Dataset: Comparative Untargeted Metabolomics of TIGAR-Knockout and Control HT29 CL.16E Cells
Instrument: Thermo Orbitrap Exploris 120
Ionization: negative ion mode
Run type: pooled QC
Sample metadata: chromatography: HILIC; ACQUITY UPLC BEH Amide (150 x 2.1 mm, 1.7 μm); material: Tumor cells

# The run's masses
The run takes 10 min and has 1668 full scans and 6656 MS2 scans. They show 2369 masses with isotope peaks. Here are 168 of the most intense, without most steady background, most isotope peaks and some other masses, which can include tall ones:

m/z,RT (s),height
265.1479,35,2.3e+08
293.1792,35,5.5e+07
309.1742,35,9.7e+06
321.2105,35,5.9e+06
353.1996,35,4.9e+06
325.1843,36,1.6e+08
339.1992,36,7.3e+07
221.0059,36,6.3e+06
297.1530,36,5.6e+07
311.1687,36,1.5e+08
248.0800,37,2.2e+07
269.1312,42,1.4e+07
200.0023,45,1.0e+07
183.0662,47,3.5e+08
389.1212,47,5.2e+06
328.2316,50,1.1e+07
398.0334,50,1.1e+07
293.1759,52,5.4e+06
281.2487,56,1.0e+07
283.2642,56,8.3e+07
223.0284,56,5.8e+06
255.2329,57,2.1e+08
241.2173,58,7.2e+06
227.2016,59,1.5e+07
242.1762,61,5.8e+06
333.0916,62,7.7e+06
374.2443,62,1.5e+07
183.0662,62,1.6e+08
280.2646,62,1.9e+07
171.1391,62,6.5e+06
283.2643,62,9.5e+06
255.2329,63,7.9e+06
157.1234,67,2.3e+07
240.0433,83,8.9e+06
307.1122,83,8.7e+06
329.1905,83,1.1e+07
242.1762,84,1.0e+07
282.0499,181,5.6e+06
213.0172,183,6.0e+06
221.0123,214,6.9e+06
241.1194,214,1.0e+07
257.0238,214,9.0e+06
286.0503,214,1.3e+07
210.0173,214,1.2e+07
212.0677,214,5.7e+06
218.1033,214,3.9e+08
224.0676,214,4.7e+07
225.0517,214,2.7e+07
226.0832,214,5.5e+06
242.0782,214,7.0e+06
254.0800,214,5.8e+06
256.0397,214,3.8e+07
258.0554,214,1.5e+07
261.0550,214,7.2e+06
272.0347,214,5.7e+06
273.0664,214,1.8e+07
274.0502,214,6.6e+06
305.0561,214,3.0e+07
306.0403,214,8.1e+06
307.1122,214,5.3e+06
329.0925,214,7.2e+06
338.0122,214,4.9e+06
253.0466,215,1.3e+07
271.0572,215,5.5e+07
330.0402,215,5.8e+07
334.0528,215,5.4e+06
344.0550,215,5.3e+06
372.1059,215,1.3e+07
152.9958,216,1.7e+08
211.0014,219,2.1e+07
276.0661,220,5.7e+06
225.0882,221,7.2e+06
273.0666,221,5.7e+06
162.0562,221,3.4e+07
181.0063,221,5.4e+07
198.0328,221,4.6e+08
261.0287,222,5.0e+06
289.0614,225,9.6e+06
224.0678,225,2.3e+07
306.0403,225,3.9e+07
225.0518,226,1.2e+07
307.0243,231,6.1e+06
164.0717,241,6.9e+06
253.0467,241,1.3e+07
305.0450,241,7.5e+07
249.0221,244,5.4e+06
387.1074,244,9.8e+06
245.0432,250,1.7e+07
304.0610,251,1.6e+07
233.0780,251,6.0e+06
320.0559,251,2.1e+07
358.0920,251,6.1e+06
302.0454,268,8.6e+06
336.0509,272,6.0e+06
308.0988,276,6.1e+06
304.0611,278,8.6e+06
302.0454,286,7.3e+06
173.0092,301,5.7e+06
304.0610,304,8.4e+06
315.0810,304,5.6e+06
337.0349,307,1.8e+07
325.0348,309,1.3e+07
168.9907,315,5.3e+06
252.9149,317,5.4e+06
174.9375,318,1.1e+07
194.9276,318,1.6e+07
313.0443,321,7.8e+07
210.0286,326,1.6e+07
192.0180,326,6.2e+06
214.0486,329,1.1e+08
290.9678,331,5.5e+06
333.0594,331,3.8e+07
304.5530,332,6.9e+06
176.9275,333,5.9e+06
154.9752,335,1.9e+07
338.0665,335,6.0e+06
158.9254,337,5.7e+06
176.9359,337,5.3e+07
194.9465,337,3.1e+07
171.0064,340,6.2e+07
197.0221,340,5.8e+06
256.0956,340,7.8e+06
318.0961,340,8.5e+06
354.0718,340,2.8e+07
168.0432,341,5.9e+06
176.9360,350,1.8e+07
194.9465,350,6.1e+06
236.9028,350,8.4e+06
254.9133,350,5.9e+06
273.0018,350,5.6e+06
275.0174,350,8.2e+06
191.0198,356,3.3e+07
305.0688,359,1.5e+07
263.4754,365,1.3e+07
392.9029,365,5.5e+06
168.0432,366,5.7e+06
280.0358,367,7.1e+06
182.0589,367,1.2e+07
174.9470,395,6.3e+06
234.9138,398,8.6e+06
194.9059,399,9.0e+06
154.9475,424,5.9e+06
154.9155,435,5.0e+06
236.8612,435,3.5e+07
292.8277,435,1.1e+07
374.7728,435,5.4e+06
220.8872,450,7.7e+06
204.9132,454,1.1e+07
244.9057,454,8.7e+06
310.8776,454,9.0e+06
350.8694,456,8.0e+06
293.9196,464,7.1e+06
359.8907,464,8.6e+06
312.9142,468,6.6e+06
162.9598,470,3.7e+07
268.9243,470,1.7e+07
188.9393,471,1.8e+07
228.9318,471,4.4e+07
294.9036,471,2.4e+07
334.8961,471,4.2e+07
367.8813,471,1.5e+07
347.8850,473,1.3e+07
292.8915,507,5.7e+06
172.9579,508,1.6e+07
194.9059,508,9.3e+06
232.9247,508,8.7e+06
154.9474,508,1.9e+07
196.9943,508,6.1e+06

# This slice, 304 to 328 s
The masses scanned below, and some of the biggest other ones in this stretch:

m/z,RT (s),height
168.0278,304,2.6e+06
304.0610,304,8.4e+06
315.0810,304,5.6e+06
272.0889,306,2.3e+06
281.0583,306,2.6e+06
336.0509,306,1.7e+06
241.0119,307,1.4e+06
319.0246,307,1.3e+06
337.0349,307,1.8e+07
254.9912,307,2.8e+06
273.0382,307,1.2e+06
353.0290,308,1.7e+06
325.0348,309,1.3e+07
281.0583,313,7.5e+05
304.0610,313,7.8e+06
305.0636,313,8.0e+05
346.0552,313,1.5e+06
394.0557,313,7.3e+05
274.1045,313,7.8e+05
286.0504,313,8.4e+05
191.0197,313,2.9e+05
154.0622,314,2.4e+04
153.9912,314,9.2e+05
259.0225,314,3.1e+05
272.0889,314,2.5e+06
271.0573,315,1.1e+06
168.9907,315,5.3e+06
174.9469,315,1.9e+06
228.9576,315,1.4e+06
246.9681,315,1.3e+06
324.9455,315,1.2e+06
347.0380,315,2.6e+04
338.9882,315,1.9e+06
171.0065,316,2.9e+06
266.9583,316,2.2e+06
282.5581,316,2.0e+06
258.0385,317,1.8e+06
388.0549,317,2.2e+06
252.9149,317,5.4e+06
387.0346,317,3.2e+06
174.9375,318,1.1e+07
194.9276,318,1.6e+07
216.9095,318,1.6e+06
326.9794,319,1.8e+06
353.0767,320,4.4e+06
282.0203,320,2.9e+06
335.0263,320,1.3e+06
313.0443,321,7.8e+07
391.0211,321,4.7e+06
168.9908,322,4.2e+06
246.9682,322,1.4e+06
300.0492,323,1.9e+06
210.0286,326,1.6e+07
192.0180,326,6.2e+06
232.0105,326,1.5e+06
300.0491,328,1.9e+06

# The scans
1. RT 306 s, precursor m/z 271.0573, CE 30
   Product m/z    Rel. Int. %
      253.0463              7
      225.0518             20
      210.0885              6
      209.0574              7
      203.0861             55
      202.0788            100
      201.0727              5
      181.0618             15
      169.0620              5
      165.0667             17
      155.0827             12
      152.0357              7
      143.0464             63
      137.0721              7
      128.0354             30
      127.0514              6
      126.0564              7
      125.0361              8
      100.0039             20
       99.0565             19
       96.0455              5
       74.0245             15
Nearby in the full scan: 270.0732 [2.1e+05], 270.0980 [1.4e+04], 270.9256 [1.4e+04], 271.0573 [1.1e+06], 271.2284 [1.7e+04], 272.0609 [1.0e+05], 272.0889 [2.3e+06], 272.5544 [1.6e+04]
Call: Ion formula probably C10H11N2O7-. (p = 0.79). Likely class: Carboxylic acids and derivatives.
Peak assignments: 74.0245: C2H4NO2- (C8H7NO5 lost); 96.0455: C5H6NO- (C5H5NO6 lost); 99.0565: C4H7N2O- (C6H4O6 lost); 100.0039: C3H2NO3- (C7H9NO4 lost); 125.0361: C5H5N2O2- (C5H6O5 lost); 126.0564: C6H8NO2- (C4H3NO5 lost); 127.0514: C5H7N2O2- (C5H4O5 lost); 128.0354: C5H6NO3- (C5H5NO4 lost); 137.0721: C7H9N2O- (C3H2O6 lost); 143.0464: C5H7N2O3- (C5H4O4 lost); 152.0357: C7H6NO3- (C3H5NO4 lost); 155.0827: C7H11N2O2- (C3O5 lost); 165.0667: C8H9N2O2- (C2H2O5 lost); 169.0620: C7H9N2O3- (C3H2O4 lost); 181.0618: C8H9N2O3- (C2H2O4 lost); 209.0574: C9H9N2O4- (CH2O3 lost); 225.0518: C9H9N2O5- (CH2O2 lost); 253.0463: C10H9N2O6- (H2O lost)

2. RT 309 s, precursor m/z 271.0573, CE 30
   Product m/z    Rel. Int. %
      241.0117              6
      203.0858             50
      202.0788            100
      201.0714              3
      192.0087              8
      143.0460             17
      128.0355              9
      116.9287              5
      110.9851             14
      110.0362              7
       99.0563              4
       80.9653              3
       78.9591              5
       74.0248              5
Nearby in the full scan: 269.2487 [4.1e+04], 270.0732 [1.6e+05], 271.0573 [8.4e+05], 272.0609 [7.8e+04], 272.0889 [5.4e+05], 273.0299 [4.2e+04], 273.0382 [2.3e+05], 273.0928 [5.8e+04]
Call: Ion formula probably C10H11N2O7-. This scan alone may not settle the call. Some main peaks are unassigned, so the spectrum may be mixed.

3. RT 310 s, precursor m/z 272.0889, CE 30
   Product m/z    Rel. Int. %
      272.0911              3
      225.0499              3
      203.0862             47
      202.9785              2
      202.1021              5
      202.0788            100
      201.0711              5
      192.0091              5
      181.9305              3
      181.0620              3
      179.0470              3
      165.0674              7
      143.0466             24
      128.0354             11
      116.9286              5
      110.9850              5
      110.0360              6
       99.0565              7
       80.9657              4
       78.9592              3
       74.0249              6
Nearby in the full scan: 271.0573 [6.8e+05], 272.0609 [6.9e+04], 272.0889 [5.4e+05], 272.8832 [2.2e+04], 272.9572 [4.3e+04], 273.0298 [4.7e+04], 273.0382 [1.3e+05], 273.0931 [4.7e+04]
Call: Ion formula probably C10H14N3O6-. The call may need more than this one scan. Some main peaks are unassigned, so the spectrum may be mixed.

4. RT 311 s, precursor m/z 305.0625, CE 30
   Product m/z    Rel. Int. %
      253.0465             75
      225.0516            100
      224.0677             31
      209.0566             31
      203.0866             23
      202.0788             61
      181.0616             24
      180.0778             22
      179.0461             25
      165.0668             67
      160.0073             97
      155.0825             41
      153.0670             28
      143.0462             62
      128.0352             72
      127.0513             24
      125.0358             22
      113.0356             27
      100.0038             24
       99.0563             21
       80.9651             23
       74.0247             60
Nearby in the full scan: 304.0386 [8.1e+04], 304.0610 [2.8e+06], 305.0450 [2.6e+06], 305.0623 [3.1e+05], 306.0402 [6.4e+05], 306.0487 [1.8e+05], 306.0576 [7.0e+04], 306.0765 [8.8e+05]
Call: Small ions: 143.0462 C5H7N2O3-, 128.0352 C5H6NO3-, 127.0513 C5H7N2O2-, 125.0358 C5H5N2O2-, 113.0356 C4H5N2O2-, 100.0038 C3H2NO3-, 99.0563 C4H7N2O-, 74.0247 C2H4NO2-. Commonly read as 74.0247 (glycinate), though other structures fit. The spectrum may be mixed.

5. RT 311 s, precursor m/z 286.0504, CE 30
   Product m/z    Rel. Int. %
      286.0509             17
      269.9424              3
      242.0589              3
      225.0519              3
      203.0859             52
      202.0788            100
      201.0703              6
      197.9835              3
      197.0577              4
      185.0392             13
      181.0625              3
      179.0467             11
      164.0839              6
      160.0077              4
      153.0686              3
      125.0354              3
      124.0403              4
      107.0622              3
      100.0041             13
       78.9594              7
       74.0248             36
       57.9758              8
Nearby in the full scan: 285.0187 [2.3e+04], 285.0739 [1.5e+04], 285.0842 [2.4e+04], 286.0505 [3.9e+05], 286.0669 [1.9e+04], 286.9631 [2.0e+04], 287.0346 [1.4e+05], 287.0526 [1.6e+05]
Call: Small ions: 100.0041 C3H2NO3-, 74.0248 C2H4NO2-. Commonly read as 74.0248 (glycinate), though other structures fit.

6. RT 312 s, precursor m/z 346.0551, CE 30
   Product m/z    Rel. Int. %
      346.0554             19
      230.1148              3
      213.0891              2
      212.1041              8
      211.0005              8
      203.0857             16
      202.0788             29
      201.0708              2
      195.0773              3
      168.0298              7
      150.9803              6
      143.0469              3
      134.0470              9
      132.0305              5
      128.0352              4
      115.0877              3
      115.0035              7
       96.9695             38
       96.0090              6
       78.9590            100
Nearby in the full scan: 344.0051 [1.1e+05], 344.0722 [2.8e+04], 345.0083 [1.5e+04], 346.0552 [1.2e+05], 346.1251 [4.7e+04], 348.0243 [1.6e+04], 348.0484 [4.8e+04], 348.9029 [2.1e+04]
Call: Formula C10H14N5O7P, ion [M-H]-. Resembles adenosine 5'-monophosphate (Nc1ncnc2c1ncn2C1OC(COP(=O)(O)O)C(O)C1O) but not peak for peak; possibly an isomer. The spectrum does not separate it from 3'-AMP (Nc1ncnc2c1ncn2C1OC(CO)C(OP(=O)(O)O)C1O). Class: Nucleosides, nucleotides, and analogues / Purine nucleotides.
Peak assignments: 78.9590: O3P-; 96.9695: H2O4P-; 134.0470: C5H4N5-; 150.9803: C3H4O5P- (C7H9N5O2 lost); 346.0554: precursor

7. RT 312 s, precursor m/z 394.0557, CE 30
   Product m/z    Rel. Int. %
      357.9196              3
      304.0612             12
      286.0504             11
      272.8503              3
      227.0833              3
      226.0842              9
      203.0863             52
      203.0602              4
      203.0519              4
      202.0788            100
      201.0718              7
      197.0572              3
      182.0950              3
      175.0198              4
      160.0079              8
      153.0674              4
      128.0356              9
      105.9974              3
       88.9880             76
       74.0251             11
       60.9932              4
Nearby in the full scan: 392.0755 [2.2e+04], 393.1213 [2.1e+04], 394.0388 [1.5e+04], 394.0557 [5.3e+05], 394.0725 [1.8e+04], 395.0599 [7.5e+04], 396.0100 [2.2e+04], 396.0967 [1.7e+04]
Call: Small ions: 128.0356 C5H6NO3-, 74.0251 C2H4NO2-.

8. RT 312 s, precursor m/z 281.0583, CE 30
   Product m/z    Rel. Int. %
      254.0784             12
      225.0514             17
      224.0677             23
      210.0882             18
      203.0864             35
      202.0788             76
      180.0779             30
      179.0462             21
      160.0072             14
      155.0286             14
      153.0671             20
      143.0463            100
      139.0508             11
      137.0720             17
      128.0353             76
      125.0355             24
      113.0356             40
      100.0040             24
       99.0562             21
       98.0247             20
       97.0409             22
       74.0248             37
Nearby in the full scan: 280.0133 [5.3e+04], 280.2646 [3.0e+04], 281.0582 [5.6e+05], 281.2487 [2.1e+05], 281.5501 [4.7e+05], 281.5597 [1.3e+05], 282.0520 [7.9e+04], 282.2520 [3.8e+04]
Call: Likely multiply charged ion. This ion alone may not settle the call. (p = 0.90) The spectrum may be mixed.

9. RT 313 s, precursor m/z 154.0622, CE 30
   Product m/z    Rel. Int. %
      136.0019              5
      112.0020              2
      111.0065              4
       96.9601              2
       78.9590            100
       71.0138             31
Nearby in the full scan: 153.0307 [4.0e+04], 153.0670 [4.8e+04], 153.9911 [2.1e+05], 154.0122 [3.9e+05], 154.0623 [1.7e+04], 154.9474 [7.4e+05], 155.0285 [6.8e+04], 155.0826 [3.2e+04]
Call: Ion formula probably C6H8N3O2-. Some main peaks are unassigned, so the spectrum may be mixed. The spectrum may be mixed.

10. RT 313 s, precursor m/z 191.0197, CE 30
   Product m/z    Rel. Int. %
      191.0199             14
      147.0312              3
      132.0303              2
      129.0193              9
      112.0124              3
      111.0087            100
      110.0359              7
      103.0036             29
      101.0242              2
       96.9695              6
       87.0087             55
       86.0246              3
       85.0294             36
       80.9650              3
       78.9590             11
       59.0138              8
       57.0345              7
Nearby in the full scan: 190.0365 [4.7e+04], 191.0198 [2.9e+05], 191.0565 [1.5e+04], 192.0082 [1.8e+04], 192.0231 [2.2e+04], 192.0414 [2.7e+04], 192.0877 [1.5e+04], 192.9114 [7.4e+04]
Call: C6H8O7, [M-H]-: Citric acid or an isomer (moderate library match). O=C(O)CC(O)(CC(=O)O)C(=O)O. Compound class: Organic acids and derivatives / Carboxylic acids and derivatives.
Peak assignments: 57.0345: C3H5O- (C3H2O6 lost); 85.0294: C4H5O2- (C2H2O5 lost); 87.0087: C3H3O3- (C3H4O4 lost); 111.0087: C5H3O3- (CH4O4 lost); 129.0193: C5H5O4- (CH2O3 lost); 191.0199: precursor

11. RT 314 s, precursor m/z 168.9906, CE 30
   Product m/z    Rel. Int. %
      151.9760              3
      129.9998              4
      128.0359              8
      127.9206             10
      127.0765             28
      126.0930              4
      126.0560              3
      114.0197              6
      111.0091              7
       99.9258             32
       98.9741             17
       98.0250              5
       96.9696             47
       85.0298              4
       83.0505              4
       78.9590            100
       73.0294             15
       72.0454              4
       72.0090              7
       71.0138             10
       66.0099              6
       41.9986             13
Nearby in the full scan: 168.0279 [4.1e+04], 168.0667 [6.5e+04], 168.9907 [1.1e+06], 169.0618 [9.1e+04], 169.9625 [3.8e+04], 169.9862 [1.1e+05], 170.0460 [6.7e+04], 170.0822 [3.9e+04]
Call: [M-H]- of C3H7O6P; best candidate, uncertain: Glyceraldehyde 3-phosphate, O=CC(O)COP(=O)(O)O. (p = 0.50).
Candidates for C3H7O6P [M-H]-, with the chance of each: Glyceraldehyde 3-phosphate, O=CC(O)COP(=O)(O)O, p=50%; Dihydroxyacetone phosphate, O=C(CO)COP(=O)(O)O, p=7%; none of these, p=43%
Peak assignments: 71.0138: C3H3O2- (H3PO4 lost); 73.0294: C3H5O2- (HO4P lost); 78.9590: O3P- (C3H6O3 lost); 96.9696: H2O4P- (C3H4O2 lost)

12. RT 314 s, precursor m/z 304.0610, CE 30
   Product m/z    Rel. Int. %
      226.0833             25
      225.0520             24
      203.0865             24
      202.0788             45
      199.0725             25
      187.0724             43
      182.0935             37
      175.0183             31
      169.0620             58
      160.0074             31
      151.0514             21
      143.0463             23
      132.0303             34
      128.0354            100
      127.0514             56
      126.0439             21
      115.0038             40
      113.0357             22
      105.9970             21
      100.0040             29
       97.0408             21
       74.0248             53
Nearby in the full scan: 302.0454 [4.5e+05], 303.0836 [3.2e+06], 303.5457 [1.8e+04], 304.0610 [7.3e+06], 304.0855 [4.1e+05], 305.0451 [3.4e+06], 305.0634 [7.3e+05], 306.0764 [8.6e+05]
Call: Ion formula probably C10H14N3O6S-. (p = 0.84). Likely class: Carboxylic acids and derivatives.
Peak assignments: 74.0248: C2H4NO2-; 97.0408: C4H5N2O-; 100.0040: C3H2NO3-; 105.9970: C2H4NO2S- (C8H10N2O4 lost); 113.0357: C4H5N2O2- (C6H9NO4S lost); 115.0038: C4H3O4- (C6H11N3O2S lost); 126.0439: C5H6N2O2-•; 127.0514: C5H7N2O2- (C5H7NO4S lost); 128.0354: C5H6NO3- (C5H8N2O3S lost); 132.0303: C4H6NO4- (C6H8N2O2S lost); 143.0463: C5H7N2O3- (C5H7NO3S lost); 151.0514: C7H7N2O2- (C3H7NO4S lost); 160.0074: C5H6NO3S- (C5H8N2O3 lost); 169.0620: C7H9N2O3- (C3H5NO3S lost); 175.0183: C5H7N2O3S- (C5H7NO3 lost); 182.0935: C8H12N3O2- (C2H2O4S lost); 187.0724: C7H11N2O4- (C3H3NO2S lost); 199.0725: C8H11N2O4- (C2H3NO2S lost); 225.0520: C9H9N2O5- (CH5NOS lost); 226.0833: C9H12N3O4- (CH2O2S lost)

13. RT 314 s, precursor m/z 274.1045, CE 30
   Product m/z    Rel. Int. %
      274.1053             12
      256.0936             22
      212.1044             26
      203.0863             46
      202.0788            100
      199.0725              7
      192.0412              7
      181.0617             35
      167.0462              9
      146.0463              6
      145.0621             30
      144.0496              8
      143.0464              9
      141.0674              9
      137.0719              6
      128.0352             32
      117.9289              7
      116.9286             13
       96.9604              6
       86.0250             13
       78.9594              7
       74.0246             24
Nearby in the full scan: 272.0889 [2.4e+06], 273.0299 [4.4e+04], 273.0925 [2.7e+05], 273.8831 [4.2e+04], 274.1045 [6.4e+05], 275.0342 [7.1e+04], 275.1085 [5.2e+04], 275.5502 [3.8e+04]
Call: Mass differences fit H2O to 256.0936, C5H7NO3 to 145.0621. Small ions: 145.0621 C5H9N2O3-, 143.0464 C5H7N2O3-, 137.0719 C7H9N2O-, 128.0352 C5H6NO3-, 86.0250 C3H4NO2-, 74.0246 C2H4NO2-. Commonly read as 74.0246 (glycinate), though other structures fit.

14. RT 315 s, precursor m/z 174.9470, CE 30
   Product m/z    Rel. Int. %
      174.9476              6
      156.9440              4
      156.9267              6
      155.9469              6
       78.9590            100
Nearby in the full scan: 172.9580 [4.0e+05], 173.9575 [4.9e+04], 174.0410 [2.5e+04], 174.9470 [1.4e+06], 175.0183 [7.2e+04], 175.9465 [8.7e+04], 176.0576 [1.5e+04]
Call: Likely inorganic or metal-containing ion. (p = 0.80)

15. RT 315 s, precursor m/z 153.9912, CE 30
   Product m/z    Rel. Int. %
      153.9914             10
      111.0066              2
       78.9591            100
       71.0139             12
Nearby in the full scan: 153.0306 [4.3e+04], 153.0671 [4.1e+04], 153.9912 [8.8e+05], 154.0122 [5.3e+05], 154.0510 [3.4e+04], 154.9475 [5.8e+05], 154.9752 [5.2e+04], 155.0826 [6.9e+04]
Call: Likely formula C2H6NO5P ([M-H]-, ion C2H5NO5P-). (p = 1.00).
Candidates for C2H6NO5P [M-H]-, with the chance of each: Phosphonoacetohydroxamic acid, O=C(CP(=O)(O)O)NO, p=46%; 2-(phosphonoamino)acetic acid, O=C(O)CNP(=O)(O)O, p=6%; phosphono 2-aminoacetate, NCC(=O)OP(=O)(O)O, p=5%; (2-amino-2-oxoethyl) dihydrogen phosphate, NC(=O)COP(=O)(O)O, p=4%; none of these, p=39%
Peak assignments: 78.9591: O3P- (C2H5NO2 lost); 153.9914: precursor

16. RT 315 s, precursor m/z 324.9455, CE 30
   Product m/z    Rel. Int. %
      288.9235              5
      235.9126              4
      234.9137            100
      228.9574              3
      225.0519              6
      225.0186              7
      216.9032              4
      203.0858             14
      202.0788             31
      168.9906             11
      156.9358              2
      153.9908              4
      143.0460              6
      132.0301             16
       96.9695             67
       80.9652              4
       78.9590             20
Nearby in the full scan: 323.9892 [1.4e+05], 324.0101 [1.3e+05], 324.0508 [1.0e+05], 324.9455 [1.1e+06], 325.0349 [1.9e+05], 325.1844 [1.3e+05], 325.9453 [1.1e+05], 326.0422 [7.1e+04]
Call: Ion formula probably C7H7N2O7P2S-. (p = 0.51).
Peak assignments: 78.9590: O3P-; 96.9695: H2O4P-; 132.0301: C4H6NO4- (C3HNO3P2S lost); 143.0460: C5H7N2O3- (C2O4P2S lost); 234.9137: C4HN2O4P2S- (C3H6O3 lost)

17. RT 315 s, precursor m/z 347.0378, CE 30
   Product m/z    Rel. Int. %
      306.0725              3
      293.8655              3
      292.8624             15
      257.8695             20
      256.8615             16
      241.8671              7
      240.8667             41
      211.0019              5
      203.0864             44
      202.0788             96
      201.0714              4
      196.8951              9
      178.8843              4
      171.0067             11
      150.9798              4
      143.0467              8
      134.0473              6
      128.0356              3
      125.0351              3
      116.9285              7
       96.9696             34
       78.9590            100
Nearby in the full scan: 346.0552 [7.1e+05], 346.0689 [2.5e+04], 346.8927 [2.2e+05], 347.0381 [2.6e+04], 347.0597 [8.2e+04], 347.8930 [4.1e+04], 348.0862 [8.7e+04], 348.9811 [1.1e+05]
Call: Small ions: 134.0473 C5H4N5-. The spectrum may be mixed.

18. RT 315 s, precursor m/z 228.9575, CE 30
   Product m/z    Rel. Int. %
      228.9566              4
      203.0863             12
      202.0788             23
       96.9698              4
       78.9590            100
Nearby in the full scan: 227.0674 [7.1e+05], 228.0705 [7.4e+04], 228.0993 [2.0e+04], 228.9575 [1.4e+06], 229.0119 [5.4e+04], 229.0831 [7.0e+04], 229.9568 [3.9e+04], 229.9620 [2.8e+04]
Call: Ranked ion formulas (unconfirmed): C5H6ClO6S-, score 0.76.

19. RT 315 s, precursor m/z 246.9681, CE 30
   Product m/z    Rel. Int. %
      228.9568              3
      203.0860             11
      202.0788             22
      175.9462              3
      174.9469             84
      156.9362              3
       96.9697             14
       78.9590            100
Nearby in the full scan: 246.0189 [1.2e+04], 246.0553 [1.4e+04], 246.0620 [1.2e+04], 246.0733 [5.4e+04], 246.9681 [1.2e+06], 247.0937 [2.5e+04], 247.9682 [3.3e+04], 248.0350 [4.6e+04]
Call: Likely inorganic or metal-containing ion. (p = 0.80)

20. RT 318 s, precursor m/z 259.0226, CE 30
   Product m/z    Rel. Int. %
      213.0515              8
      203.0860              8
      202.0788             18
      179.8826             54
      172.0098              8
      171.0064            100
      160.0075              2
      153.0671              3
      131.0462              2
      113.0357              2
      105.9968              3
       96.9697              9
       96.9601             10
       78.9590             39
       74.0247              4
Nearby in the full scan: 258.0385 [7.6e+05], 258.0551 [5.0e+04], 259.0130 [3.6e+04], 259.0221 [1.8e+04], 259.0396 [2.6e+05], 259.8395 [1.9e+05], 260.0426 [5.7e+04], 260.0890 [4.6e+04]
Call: Ion formula probably C6H12O9P-. (p = 0.87) The spectrum may be mixed.
Peak assignments: 78.9590: O3P- (C6H12O6 lost); 96.9697: H2O4P- (C6H10O5 lost); 171.0064: C3H8O6P- (C3H4O3 lost)

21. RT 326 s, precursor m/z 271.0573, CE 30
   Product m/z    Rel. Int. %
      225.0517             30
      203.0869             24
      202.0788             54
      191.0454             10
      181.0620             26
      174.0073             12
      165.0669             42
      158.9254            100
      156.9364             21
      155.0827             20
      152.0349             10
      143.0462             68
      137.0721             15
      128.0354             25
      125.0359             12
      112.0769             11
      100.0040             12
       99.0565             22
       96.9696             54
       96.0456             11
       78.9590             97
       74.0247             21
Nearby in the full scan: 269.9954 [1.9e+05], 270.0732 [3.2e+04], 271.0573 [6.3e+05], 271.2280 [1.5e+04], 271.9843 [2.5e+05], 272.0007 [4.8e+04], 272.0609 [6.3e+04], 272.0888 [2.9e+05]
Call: Ion formula probably C10H11N2O7-. Some main peaks are unassigned, so the spectrum may be mixed.

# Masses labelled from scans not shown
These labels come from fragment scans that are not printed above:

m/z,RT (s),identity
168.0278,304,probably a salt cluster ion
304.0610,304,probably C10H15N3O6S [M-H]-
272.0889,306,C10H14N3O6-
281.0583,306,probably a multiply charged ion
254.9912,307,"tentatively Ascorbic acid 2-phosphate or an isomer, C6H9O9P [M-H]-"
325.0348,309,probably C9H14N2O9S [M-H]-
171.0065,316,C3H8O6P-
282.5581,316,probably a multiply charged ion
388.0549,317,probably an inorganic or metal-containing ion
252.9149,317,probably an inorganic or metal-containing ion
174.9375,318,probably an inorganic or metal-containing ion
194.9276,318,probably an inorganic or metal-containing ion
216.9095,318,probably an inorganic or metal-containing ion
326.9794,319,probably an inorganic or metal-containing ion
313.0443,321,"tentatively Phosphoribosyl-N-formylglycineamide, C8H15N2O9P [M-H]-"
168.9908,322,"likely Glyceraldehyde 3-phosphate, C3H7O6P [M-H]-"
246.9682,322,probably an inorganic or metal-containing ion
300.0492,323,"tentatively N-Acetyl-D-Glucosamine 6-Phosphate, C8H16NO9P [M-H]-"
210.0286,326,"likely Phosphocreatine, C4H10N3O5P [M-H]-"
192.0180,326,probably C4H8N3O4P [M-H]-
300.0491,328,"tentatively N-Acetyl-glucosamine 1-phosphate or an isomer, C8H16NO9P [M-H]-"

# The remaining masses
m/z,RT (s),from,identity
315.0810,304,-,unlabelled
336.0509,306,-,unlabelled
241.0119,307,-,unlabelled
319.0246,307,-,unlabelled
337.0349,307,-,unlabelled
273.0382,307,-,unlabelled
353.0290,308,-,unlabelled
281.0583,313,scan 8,probably a multiply charged ion
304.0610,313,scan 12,tentatively C10H14N3O6S-
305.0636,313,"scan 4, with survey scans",probably an isotope peak of 304.0610
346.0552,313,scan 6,"tentatively adenosine 5'-monophosphate or an isomer, C10H14N5O7P [M-H]-"
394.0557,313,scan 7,unlabelled
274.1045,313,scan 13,unlabelled
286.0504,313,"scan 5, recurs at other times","unlabelled (perhaps background, or a peak's tail)"
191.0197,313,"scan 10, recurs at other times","tentatively Citric acid or an isomer, C6H8O7 [M-H]- (perhaps background, or a peak's tail)"
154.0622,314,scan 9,tentatively C6H8N3O2- (the spectrum may be mixed)
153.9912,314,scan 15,probably C2H6NO5P [M-H]-
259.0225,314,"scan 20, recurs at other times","tentatively C6H12O9P- (the spectrum may be mixed) (perhaps background, or a peak's tail)"
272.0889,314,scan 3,tentatively C10H14N3O6- (the spectrum may be mixed)
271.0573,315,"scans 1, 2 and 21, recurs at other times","tentatively C10H11N2O7- (perhaps background, or a peak's tail)"
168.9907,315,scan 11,"tentatively Glyceraldehyde 3-phosphate, C3H7O6P [M-H]-"
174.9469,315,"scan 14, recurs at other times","probably an inorganic or metal-containing ion (perhaps background, or a peak's tail)"
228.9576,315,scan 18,unlabelled
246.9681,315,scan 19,probably an inorganic or metal-containing ion
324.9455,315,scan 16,tentatively C7H7N2O7P2S-
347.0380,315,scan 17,unlabelled
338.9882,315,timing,probably [2M-H]- of the molecule that gives 168.9907 (tentatively Glyceraldehyde 3-phosphate)
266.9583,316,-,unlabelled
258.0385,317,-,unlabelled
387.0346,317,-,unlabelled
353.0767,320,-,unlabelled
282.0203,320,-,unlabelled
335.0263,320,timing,probably [M+Na-2H]- of the molecule that gives 313.0443 (tentatively Phosphoribosyl-N-formylglycineamide)
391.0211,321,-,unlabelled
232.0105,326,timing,probably [M+Na-2H]- of the molecule that gives 210.0286 (likely Phosphocreatine)

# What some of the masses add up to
- At 315 s, 2 masses probably come from one molecule, tentatively Glyceraldehyde 3-phosphate (C3H7O6P): 168.9907 [M-H]- and 338.9882 [2M-H]-.
- At 321 s, 2 masses probably come from one molecule, tentatively Phosphoribosyl-N-formylglycineamide (C8H15N2O9P): 313.0443 [M-H]- and 335.0263 [M+Na-2H]-.
- At 326 s, 2 masses probably come from one molecule, likely Phosphocreatine (C4H10N3O5P): 210.0286 [M-H]- and 232.0105 [M+Na-2H]-.